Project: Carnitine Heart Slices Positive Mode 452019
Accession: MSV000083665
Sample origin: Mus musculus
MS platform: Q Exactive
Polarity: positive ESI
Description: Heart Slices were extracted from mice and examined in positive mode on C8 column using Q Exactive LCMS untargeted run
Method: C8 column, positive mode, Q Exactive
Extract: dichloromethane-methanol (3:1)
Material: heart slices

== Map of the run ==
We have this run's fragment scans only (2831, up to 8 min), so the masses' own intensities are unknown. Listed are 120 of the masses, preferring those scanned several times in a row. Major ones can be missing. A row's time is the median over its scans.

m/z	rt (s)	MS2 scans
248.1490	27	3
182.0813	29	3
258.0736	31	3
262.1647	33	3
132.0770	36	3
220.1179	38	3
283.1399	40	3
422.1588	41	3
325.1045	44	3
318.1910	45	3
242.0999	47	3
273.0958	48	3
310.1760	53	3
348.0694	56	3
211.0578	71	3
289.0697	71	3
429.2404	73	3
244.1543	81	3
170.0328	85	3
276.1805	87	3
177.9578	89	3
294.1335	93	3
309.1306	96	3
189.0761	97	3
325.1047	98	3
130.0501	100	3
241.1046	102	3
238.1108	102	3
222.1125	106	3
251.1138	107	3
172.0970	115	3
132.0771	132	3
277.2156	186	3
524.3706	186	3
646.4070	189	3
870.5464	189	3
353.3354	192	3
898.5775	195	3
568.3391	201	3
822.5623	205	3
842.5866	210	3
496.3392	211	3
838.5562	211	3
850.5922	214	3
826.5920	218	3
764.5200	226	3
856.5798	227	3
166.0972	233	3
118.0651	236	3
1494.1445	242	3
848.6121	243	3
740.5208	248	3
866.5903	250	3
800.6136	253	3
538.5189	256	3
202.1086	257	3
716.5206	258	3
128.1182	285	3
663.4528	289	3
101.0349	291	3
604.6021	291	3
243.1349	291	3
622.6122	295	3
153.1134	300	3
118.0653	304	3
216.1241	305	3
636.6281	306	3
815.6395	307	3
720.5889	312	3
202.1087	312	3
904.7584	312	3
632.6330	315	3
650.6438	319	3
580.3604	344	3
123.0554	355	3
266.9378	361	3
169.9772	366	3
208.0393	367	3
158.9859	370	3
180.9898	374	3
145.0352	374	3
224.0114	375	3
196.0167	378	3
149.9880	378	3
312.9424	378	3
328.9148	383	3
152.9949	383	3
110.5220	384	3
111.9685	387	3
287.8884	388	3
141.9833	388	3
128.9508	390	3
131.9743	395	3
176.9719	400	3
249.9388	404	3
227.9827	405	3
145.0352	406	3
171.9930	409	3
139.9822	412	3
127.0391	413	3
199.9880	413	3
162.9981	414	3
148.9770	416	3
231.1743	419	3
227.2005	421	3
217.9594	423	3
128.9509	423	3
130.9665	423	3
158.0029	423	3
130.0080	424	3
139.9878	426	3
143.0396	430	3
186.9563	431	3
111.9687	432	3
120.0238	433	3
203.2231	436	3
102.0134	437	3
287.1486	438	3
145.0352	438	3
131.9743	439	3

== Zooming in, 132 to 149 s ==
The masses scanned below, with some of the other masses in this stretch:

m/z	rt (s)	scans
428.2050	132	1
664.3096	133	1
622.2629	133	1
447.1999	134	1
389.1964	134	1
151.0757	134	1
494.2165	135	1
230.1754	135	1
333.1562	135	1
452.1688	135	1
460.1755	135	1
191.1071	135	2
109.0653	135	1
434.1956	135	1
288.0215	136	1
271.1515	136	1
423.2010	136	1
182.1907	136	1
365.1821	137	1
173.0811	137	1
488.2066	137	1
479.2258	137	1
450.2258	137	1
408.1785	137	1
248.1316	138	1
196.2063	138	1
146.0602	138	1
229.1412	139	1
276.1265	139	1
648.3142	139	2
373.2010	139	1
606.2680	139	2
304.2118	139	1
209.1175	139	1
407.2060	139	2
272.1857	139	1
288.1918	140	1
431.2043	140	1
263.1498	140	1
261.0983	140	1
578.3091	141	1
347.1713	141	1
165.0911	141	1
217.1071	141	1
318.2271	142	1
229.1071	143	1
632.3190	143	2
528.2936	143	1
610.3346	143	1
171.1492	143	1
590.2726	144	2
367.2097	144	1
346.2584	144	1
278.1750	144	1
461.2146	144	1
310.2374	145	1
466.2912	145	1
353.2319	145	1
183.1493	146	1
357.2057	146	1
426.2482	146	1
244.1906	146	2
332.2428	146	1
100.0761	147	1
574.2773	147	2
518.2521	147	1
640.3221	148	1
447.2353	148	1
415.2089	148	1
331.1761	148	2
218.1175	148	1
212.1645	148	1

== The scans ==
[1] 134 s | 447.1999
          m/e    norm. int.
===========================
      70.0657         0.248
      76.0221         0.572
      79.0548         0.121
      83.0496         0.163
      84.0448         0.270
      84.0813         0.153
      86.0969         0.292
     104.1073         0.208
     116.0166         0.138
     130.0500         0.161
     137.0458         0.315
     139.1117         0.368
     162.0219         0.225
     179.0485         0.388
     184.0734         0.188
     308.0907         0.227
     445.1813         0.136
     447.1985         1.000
Low-mass fragments fit 130.0500 C5H8NO3+, 104.1073 C5H14NO+, 86.0969 C5H12N+, 84.0813 C5H10N+, 84.0448 C4H6NO+, 83.0496 C5H7O+, 79.0548 C6H7+, 70.0657 C4H8N+. Often a marker: 104.1073 (choline), 84.0813 (lysine or pipecolate immonium), 84.0448 (glutamate or glutamine fragment); isomers are possible.

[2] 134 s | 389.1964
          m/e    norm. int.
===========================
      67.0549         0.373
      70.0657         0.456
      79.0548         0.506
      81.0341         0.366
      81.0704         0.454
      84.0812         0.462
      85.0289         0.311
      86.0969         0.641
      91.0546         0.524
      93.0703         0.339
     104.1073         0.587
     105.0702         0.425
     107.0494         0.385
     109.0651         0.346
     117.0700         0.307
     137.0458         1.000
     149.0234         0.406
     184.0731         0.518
Low-mass fragments fit 117.0700 C9H9+, 109.0651 C7H9O+, 107.0494 C7H7O+, 105.0702 C8H9+, 104.1073 C5H14NO+, 93.0703 C7H9+, 91.0546 C7H7+, 86.0969 C5H12N+, 85.0289 C4H5O2+, 84.0812 C5H10N+, 81.0704 C6H9+, 81.0341 C5H5O+, 79.0548 C6H7+, 70.0657 C4H8N+, 67.0549 C5H7+. Often a marker: 104.1073 (choline), 91.0546 (benzyl or tropylium), 84.0812 (lysine or pipecolate immonium); isomers are possible.

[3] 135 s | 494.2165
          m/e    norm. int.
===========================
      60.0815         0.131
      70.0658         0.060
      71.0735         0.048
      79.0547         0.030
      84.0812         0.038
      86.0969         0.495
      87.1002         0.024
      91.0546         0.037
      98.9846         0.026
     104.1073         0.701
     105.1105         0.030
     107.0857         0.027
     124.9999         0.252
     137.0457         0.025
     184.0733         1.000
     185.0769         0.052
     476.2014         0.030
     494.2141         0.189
Low-mass fragments fit 104.1073 C5H14NO+, 86.0969 C5H12N+, 70.0658 C4H8N+, 60.0815 C3H10N+. Often a marker: 104.1073 (choline); isomers are possible.

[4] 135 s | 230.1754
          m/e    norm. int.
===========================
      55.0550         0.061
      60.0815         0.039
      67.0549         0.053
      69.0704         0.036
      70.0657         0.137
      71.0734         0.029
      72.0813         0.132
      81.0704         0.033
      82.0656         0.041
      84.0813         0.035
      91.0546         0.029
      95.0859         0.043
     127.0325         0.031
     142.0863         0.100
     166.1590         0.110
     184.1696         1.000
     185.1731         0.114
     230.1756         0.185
Ion C12H24NO3+, likely [M+H]+ of C12H23NO3; structure open. Confidence 0.82. Class: Carboxylic acids and derivatives.
Annotated peaks: 55.0550: C4H7+ | 67.0549: C5H7+ | 70.0657: C4H8N+ | 72.0813: C4H10N+ | 82.0656: C5H8N+ | 95.0859: C7H11+ | 142.0863: C7H12NO2+ | 166.1590: C11H20N+ | 184.1696: C11H22NO+ | 230.1756: C12H24NO3+ (precursor)

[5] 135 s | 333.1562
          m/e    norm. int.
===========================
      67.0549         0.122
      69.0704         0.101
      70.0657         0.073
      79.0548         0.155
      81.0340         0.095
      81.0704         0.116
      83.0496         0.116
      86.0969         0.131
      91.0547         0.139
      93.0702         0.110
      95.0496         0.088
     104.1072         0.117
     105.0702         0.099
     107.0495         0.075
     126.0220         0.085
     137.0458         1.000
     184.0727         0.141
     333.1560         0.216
Ranked ion formulas (unconfirmed): C16H21N4O4+, score 0.08. Low-mass fragments fit 107.0495 C7H7O+, 105.0702 C8H9+, 104.1072 C5H14NO+, 95.0496 C6H7O+, 93.0702 C7H9+, 91.0547 C7H7+, 86.0969 C5H12N+, 83.0496 C5H7O+, 81.0704 C6H9+, 81.0340 C5H5O+, 79.0548 C6H7+, 70.0657 C4H8N+, 69.0704 C5H9+, 67.0549 C5H7+.

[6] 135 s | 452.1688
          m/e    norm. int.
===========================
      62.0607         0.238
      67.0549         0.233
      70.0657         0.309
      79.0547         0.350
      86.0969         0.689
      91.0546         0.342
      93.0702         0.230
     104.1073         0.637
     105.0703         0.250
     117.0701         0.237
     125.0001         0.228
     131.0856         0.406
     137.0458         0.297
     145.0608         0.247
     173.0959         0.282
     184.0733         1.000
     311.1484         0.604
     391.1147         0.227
Ranked ion formulas (unconfirmed): C23H27NNaO7+, score 0.09. Low-mass fragments fit 145.0608 C5H9N2O3+, 131.0856 C10H11+, 117.0701 C9H9+, 105.0703 C8H9+, 104.1073 C5H14NO+, 93.0702 C7H9+, 91.0546 C7H7+, 86.0969 C5H12N+, 79.0547 C6H7+, 70.0657 C4H8N+, 67.0549 C5H7+, 62.0607 C2H8NO+. Often a marker: 104.1073 (choline), 91.0546 (benzyl or tropylium), 70.0657 (proline immonium); isomers are possible.

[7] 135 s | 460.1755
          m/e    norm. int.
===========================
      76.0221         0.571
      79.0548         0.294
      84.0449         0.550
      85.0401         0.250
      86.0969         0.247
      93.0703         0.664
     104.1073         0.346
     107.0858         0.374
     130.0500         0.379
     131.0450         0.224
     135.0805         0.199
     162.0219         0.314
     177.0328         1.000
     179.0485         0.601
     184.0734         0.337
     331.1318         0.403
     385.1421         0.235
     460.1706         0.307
Ranked ion formulas (unconfirmed): C19H30N3O8S+, score 0.19. Low-mass fragments fit 130.0500 C5H8NO3+, 107.0858 C8H11+, 104.1073 C5H14NO+, 93.0703 C7H9+, 86.0969 C5H12N+, 85.0401 C3H5N2O+, 84.0449 C4H6NO+, 79.0548 C6H7+. Often a marker: 104.1073 (choline), 84.0449 (glutamate or glutamine fragment); isomers are possible.

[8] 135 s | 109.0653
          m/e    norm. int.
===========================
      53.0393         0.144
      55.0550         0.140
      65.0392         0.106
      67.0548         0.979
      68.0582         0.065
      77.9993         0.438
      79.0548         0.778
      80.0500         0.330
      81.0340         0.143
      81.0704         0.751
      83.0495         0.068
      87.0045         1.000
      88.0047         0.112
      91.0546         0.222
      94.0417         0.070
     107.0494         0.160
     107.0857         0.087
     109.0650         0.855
The ion is C7H9O+. Confidence 1.00.
Annotated peaks: 53.0393: C4H5+ | 55.0550: C4H7+ | 65.0392: C5H5+ | 67.0548: C5H7+ | 79.0548: C6H7+ | 81.0340: C5H5O+ | 81.0704: C6H9+ | 83.0495: C5H7O+ | 91.0546: C7H7+ | 109.0650: C7H9O+ (precursor)

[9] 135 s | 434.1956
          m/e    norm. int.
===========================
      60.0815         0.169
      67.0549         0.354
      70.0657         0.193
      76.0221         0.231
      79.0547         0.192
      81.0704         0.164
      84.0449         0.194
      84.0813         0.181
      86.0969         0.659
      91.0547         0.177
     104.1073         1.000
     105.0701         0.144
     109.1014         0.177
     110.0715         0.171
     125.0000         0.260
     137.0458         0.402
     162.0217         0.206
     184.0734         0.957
Low-mass fragments fit 110.0715 C5H8N3+, 109.1014 C8H13+, 105.0701 C8H9+, 104.1073 C5H14NO+, 91.0547 C7H7+, 86.0969 C5H12N+, 84.0813 C5H10N+, 84.0449 C4H6NO+, 81.0704 C6H9+, 79.0547 C6H7+, 70.0657 C4H8N+, 67.0549 C5H7+, 60.0815 C3H10N+. Often a marker: 110.0715 (histidine immonium), 104.1073 (choline), 91.0547 (benzyl or tropylium); isomers are possible.

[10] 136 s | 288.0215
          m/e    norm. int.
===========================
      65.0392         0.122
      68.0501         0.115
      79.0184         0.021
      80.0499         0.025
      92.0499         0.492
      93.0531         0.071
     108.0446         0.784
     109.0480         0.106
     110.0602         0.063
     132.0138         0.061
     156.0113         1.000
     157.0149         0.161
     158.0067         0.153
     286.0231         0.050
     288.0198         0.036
Tentatively Cc1onc(NS(=O)(=O)c2ccc(N)cc2)c1Cl (C10H10ClN3O3S, [M+H]+). This scan alone may not settle the call. Confidence 0.54.
Chance of each structure for C10H10ClN3O3S [M+H]+: Cc1onc(NS(=O)(=O)c2ccc(N)cc2)c1Cl 54% | other 46%
Annotated peaks: 65.0392: C5H5+ | 68.0501: C4H6N+ | 92.0499: C6H6N+ | 108.0446: C6H6NO+ | 110.0602: C6H8NO+ | 156.0113: C6H6NO2S+ | 288.0198: C10H11ClN3O3S+ (precursor)

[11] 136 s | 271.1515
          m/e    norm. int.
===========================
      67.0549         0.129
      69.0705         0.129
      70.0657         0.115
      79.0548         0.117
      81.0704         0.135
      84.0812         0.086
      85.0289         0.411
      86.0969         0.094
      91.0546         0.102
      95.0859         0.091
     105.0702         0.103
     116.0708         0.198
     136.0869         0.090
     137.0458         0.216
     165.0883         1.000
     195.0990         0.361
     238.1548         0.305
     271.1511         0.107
Ranked ion formulas (unconfirmed): C10H19N6O3+, score 0.09. Low-mass fragments fit 136.0869 C7H10N3+, 105.0702 C8H9+, 95.0859 C7H11+, 91.0546 C7H7+, 86.0969 C5H12N+, 84.0812 C5H10N+, 81.0704 C6H9+, 79.0548 C6H7+, 70.0657 C4H8N+, 69.0705 C5H9+, 67.0549 C5H7+.

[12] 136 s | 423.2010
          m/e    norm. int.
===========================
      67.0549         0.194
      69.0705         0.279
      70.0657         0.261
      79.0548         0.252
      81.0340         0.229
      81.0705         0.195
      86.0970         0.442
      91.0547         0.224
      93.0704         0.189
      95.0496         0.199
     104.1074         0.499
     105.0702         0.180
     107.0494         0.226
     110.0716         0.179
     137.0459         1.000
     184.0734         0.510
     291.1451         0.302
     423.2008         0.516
Low-mass fragments fit 110.0716 C5H8N3+, 107.0494 C7H7O+, 105.0702 C8H9+, 104.1074 C5H14NO+, 95.0496 C6H7O+, 93.0704 C7H9+, 91.0547 C7H7+, 86.0970 C5H12N+, 81.0705 C6H9+, 81.0340 C5H5O+, 79.0548 C6H7+, 70.0657 C4H8N+, 69.0705 C5H9+, 67.0549 C5H7+. Often a marker: 110.0716 (histidine immonium), 104.1074 (choline), 91.0547 (benzyl or tropylium); isomers are possible.

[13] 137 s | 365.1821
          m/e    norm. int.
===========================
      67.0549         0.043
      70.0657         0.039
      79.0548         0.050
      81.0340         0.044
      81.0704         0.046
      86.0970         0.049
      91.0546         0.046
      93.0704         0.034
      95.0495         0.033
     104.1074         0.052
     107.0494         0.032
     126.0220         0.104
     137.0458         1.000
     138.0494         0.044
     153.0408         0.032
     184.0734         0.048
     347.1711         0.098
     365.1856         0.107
Ranked ion formulas (unconfirmed): C17H25N4O5+, score 0.25. Low-mass fragments fit 104.1074 C5H14NO+, 79.0548 C6H7+.

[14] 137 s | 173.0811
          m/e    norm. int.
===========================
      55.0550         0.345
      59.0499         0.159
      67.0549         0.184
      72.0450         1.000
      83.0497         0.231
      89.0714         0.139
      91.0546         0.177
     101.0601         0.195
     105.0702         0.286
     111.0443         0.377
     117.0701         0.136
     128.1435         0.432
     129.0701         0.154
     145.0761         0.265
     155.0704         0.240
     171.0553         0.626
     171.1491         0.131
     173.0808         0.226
Ion C8H13O4+, likely [M+H]+ of C8H12O4; structure open.

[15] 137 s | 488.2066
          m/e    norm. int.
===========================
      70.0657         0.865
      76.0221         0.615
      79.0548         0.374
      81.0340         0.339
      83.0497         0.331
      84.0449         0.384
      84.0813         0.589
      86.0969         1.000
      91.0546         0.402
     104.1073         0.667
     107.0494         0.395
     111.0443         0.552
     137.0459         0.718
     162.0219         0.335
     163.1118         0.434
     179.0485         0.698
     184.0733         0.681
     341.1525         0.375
Low-mass fragments fit 111.0443 C6H7O2+, 107.0494 C7H7O+, 104.1073 C5H14NO+, 91.0546 C7H7+, 86.0969 C5H12N+, 84.0813 C5H10N+, 84.0449 C4H6NO+, 83.0497 C5H7O+, 81.0340 C5H5O+, 79.0548 C6H7+, 70.0657 C4H8N+. Often a marker: 104.1073 (choline), 91.0546 (benzyl or tropylium), 84.0813 (lysine or pipecolate immonium); isomers are possible.

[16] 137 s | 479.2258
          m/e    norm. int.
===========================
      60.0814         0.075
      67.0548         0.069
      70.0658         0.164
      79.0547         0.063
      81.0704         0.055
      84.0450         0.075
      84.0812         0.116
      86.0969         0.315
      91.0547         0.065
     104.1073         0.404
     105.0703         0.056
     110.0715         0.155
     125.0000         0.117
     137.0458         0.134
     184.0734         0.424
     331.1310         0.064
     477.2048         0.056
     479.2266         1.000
Low-mass fragments fit 110.0715 C5H8N3+, 105.0703 C8H9+, 104.1073 C5H14NO+, 91.0547 C7H7+, 86.0969 C5H12N+, 84.0812 C5H10N+, 84.0450 C4H6NO+, 81.0704 C6H9+, 79.0547 C6H7+, 70.0658 C4H8N+, 67.0548 C5H7+, 60.0814 C3H10N+. Often a marker: 110.0715 (histidine immonium), 104.1073 (choline), 91.0547 (benzyl or tropylium); isomers are possible.

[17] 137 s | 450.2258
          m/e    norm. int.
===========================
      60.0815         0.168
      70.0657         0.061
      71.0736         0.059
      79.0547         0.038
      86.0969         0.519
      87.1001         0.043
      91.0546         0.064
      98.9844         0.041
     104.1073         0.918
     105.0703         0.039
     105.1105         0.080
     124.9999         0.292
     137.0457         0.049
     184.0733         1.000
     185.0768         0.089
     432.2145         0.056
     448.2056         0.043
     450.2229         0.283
Low-mass fragments fit 104.1073 C5H14NO+, 91.0546 C7H7+, 86.0969 C5H12N+, 70.0657 C4H8N+, 60.0815 C3H10N+. Often a marker: 104.1073 (choline); isomers are possible.

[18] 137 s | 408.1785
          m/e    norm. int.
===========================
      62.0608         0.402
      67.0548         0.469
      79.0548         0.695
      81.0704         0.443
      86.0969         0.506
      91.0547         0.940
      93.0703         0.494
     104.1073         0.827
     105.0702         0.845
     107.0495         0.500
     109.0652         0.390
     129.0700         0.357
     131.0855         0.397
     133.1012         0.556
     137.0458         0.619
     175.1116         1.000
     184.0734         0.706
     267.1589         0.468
Ranked ion formulas (unconfirmed): C24H26NO5+, score 0.11. Low-mass fragments fit 133.1012 C10H13+, 131.0855 C10H11+, 129.0700 C10H9+, 109.0652 C7H9O+, 107.0495 C7H7O+, 105.0702 C8H9+, 104.1073 C5H14NO+, 93.0703 C7H9+, 91.0547 C7H7+, 86.0969 C5H12N+, 81.0704 C6H9+, 79.0548 C6H7+, 67.0548 C5H7+, 62.0608 C2H8NO+. Often a marker: 104.1073 (choline), 91.0547 (benzyl or tropylium); isomers are possible.

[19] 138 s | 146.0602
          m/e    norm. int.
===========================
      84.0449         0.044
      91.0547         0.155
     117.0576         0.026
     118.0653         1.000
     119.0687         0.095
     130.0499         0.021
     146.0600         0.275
The ion is C9H8NO+. Confidence 1.00.
Annotated peaks: 91.0547: C7H7+ | 118.0653: C8H8N+ | 146.0600: C9H8NO+ (precursor)

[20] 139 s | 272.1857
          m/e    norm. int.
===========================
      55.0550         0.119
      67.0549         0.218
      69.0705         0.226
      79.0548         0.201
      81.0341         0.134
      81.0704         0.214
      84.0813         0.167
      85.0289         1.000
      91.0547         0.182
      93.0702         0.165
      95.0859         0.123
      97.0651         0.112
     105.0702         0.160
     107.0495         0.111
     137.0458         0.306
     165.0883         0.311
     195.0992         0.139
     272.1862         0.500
Lipid: CAR 7:1 (C14H25NO4, [M+H]+).
Annotated peaks: 55.0550: C4H7+ | 67.0549: C5H7+ | 69.0705: C5H9+ | 79.0548: C6H7+ | 81.0341: C5H5O+ | 81.0704: C6H9+ | 84.0813: C5H10N+ | 85.0289: C4H5O2+ | 91.0547: C7H7+ | 93.0702: C7H9+ | 95.0859: C7H11+ | 97.0651: C6H9O+ | 105.0702: C8H9+ | 107.0495: C7H7O+ | 272.1862: C14H26NO4+ (precursor)

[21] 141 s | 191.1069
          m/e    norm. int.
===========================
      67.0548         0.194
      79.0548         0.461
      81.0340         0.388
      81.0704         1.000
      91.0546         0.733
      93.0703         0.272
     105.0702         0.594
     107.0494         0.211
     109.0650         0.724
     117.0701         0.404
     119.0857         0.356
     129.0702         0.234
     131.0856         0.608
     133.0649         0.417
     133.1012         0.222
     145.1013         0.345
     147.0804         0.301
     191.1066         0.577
The ion is C12H15O2+. Confidence 0.92.
Annotated peaks: 67.0548: C5H7+ | 79.0548: C6H7+ | 81.0340: C5H5O+ | 81.0704: C6H9+ | 91.0546: C7H7+ | 93.0703: C7H9+ | 105.0702: C8H9+ | 107.0494: C7H7O+ | 109.0650: C7H9O+ | 117.0701: C9H9+ | 119.0857: C9H11+ | 129.0702: C10H9+ | 131.0856: C10H11+ | 133.0649: C9H9O+ | 133.1012: C10H13+ | 145.1013: C11H13+ | 147.0804: C10H11O+ | 191.1066: C12H15O2+ (precursor)

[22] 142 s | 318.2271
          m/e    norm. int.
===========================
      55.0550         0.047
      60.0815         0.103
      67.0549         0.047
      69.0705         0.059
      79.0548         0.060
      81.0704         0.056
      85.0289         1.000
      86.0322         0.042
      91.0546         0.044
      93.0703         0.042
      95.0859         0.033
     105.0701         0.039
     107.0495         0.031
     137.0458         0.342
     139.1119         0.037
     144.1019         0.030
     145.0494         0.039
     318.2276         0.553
[M+H]+ of CAR 9:0;O, C16H31NO5 (rule-based lipid annotation).
Annotated peaks: 55.0550: C4H7+ | 60.0815: C3H10N+ | 67.0549: C5H7+ | 69.0705: C5H9+ | 79.0548: C6H7+ | 81.0704: C6H9+ | 85.0289: C4H5O2+ | 91.0546: C7H7+ | 93.0703: C7H9+ | 318.2276: C16H32NO5+ (precursor)

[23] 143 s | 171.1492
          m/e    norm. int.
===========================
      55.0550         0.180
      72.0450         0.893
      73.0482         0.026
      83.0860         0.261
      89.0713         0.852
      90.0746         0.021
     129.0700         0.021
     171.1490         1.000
Ion C9H19N2O+, likely [M+H]+ of C9H18N2O; structure open. Confidence 0.92.
Chance of each structure for C9H18N2O [M+H]+: 3-Cyclohexyl-1,1-dimethylurea, CN(C)C(=O)NC1CCCCC1 49% | other 51%
Annotated peaks: 55.0550: C4H7+ | 72.0450: C3H6NO+ | 83.0860: C6H11+ | 89.0713: C3H9N2O+ | 171.1490: C9H19N2O+ (precursor)

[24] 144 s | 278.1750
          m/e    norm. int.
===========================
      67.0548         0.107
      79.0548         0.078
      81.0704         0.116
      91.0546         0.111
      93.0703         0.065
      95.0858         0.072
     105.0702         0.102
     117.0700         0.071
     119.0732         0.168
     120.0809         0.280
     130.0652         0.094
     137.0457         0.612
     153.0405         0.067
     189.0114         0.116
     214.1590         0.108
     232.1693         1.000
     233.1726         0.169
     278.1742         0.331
Ion C16H24NO3+, likely [M+H]+ of C16H23NO3; structure open. Confidence 0.93.
Annotated peaks: 67.0548: C5H7+ | 79.0548: C6H7+ | 81.0704: C6H9+ | 91.0546: C7H7+ | 93.0703: C7H9+ | 95.0858: C7H11+ | 105.0702: C8H9+ | 117.0700: C9H9+ | 119.0732: C8H9N+• | 120.0809: C8H10N+ | 130.0652: C9H8N+ | 214.1590: C15H20N+ | 232.1693: C15H22NO+ | 278.1742: C16H24NO3+ (precursor)

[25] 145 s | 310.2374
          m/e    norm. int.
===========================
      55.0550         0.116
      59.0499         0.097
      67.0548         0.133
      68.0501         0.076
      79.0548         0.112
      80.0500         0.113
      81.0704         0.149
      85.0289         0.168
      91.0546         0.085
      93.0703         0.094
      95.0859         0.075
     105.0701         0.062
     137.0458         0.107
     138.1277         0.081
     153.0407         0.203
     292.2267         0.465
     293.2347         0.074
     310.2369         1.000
The ion is C18H32NO3+. Confidence 0.99.
Annotated peaks: 55.0550: C4H7+ | 59.0499: C3H7O+ | 67.0548: C5H7+ | 68.0501: C4H6N+ | 79.0548: C6H7+ | 80.0500: C5H6N+ | 81.0704: C6H9+ | 85.0289: C4H5O2+ | 91.0546: C7H7+ | 93.0703: C7H9+ | 95.0859: C7H11+ | 105.0701: C8H9+ | 138.1277: C9H16N+ | 292.2267: C18H30NO2+ | 293.2347: C18H31NO2+• | 310.2369: C18H32NO3+ (precursor)

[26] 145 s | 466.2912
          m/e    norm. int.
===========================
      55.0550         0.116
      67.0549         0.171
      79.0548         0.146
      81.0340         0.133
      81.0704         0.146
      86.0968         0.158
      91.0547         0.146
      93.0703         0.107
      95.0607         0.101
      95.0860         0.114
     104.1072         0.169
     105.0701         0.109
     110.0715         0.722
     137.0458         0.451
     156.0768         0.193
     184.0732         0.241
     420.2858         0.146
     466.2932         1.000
Lipid: LPC 14:1 (C22H44NO7P, [M+H]+).
Annotated peaks: 55.0550: C4H7+ | 67.0549: C5H7+ | 79.0548: C6H7+ | 81.0340: C5H5O+ | 81.0704: C6H9+ | 86.0968: C5H12N+ | 91.0547: C7H7+ | 93.0703: C7H9+ | 95.0860: C7H11+ | 104.1072: C5H14NO+ | 105.0701: C8H9+ | 466.2932: C22H45NO7P+ (precursor)

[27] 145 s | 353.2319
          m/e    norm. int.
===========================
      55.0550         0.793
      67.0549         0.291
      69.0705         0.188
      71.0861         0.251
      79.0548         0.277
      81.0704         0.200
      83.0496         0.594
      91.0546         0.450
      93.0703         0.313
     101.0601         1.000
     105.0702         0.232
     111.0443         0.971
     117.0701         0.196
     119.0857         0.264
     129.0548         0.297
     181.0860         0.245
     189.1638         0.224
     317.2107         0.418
The ion is C20H33O5+. Confidence 1.00.
Annotated peaks: 55.0550: C4H7+ | 67.0549: C5H7+ | 69.0705: C5H9+ | 71.0861: C5H11+ | 79.0548: C6H7+ | 81.0704: C6H9+ | 83.0496: C5H7O+ | 91.0546: C7H7+ | 93.0703: C7H9+ | 101.0601: C5H9O2+ | 105.0702: C8H9+ | 111.0443: C6H7O2+ | 117.0701: C9H9+ | 119.0857: C9H11+ | 129.0548: C6H9O3+ | 181.0860: C10H13O3+ | 189.1638: C14H21+ | 317.2107: C20H29O3+

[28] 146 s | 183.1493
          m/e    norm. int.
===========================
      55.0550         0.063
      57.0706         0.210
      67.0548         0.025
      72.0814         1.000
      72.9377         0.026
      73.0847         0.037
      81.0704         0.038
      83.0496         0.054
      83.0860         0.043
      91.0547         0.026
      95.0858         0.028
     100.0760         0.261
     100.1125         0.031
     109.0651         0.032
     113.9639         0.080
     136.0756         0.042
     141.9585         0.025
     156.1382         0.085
The ion is C10H19N2O+. Confidence 1.00.
Annotated peaks: 55.0550: C4H7+ | 57.0706: C4H9+ | 72.0814: C4H10N+ | 83.0496: C5H7O+ | 83.0860: C6H11+ | 100.0760: C5H10NO+ | 156.1382: C9H18NO+

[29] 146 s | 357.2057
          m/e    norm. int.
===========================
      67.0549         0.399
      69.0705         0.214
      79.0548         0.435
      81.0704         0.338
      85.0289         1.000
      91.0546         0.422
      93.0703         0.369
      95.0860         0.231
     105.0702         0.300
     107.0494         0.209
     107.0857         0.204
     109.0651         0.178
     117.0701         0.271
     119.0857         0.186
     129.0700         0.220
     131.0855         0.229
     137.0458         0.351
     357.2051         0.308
Precursor ion composition C22H29O4+; no structure assigned.
Annotated peaks: 67.0549: C5H7+ | 69.0705: C5H9+ | 79.0548: C6H7+ | 81.0704: C6H9+ | 85.0289: C4H5O2+ | 91.0546: C7H7+ | 93.0703: C7H9+ | 95.0860: C7H11+ | 105.0702: C8H9+ | 107.0494: C7H7O+ | 107.0857: C8H11+ | 109.0651: C7H9O+ | 117.0701: C9H9+ | 119.0857: C9H11+ | 129.0700: C10H9+ | 131.0855: C10H11+ | 357.2051: C22H29O4+ (precursor)

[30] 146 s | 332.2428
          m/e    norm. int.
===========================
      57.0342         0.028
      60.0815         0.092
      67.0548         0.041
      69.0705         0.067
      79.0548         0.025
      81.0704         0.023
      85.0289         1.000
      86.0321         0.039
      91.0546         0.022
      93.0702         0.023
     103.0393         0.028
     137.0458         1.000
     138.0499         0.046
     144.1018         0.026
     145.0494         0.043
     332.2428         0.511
Fragments are those of a acylcarnitine. Mass fits CAR 10:0;O, C17H33NO5, as [M+H]+.
Annotated peaks: 60.0815: C3H10N+ | 67.0548: C5H7+ | 69.0705: C5H9+ | 85.0289: C4H5O2+ | 137.0458: C4H9O5+ | 145.0494: C6H9O4+ | 332.2428: C17H34NO5+ (precursor)

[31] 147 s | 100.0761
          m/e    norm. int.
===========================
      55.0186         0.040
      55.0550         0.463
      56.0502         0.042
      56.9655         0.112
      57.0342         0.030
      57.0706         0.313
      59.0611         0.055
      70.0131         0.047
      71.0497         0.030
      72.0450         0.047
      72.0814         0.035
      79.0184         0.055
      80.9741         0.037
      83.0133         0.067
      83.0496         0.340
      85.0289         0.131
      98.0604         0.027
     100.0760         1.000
The ion is C5H10NO+. Confidence 0.98.
Annotated peaks: 55.0186: C3H3O+ | 55.0550: C4H7+ | 56.0502: C3H6N+ | 57.0342: C3H5O+ | 57.0706: C4H9+ | 71.0497: C4H7O+ | 72.0450: C3H6NO+ | 72.0814: C4H10N+ | 83.0496: C5H7O+ | 100.0760: C5H10NO+ (precursor)

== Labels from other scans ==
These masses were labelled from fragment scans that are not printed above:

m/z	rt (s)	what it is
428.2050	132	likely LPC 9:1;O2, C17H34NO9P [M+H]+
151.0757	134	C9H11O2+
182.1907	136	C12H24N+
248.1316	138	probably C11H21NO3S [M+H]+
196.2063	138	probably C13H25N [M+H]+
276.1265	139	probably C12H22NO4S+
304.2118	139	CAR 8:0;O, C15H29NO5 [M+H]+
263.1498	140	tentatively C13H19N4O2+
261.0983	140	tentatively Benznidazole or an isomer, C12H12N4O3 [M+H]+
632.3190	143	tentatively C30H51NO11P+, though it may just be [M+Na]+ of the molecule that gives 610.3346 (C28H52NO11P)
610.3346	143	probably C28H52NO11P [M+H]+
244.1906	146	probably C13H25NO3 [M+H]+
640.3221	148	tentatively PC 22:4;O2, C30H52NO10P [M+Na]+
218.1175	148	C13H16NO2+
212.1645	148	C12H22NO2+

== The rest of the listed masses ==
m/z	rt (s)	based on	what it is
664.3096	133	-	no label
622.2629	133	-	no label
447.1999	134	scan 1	no label
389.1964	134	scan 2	no label
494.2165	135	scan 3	no label
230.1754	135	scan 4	probably C12H23NO3 [M+H]+
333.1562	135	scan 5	no label
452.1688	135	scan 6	no label
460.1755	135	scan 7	no label
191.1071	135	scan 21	C12H15O2+
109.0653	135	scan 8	C7H9O+
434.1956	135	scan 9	no label
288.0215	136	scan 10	tentatively Cc1onc(NS(=O)(=O)c2ccc(N)cc2)c1Cl, C10H10ClN3O3S [M+H]+, often an added standard
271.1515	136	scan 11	no label
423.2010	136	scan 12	no label
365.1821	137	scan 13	no label
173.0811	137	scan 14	probably C8H12O4 [M+H]+
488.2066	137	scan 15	no label
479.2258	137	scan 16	no label
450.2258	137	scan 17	no label
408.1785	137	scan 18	no label
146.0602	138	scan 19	C9H8NO+
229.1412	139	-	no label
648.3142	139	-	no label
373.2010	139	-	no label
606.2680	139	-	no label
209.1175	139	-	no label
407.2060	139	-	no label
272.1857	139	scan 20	CAR 7:1, C14H25NO4 [M+H]+
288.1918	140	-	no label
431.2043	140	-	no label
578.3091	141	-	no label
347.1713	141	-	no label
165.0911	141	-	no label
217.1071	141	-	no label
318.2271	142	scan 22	CAR 9:0;O, C16H31NO5 [M+H]+
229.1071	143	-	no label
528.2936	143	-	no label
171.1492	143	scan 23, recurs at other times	probably C9H18N2O [M+H]+ (perhaps background, or a peak's tail)
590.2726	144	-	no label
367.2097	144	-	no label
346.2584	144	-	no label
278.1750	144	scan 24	probably C16H23NO3 [M+H]+
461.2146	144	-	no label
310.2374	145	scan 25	C18H32NO3+
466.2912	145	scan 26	LPC 14:1, C22H44NO7P [M+H]+
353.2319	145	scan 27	C20H33O5+
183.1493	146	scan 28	C10H19N2O+
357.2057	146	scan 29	C22H29O4+
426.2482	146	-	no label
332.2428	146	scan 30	CAR 10:0;O, C17H33NO5 [M+H]+
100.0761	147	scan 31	C5H10NO+
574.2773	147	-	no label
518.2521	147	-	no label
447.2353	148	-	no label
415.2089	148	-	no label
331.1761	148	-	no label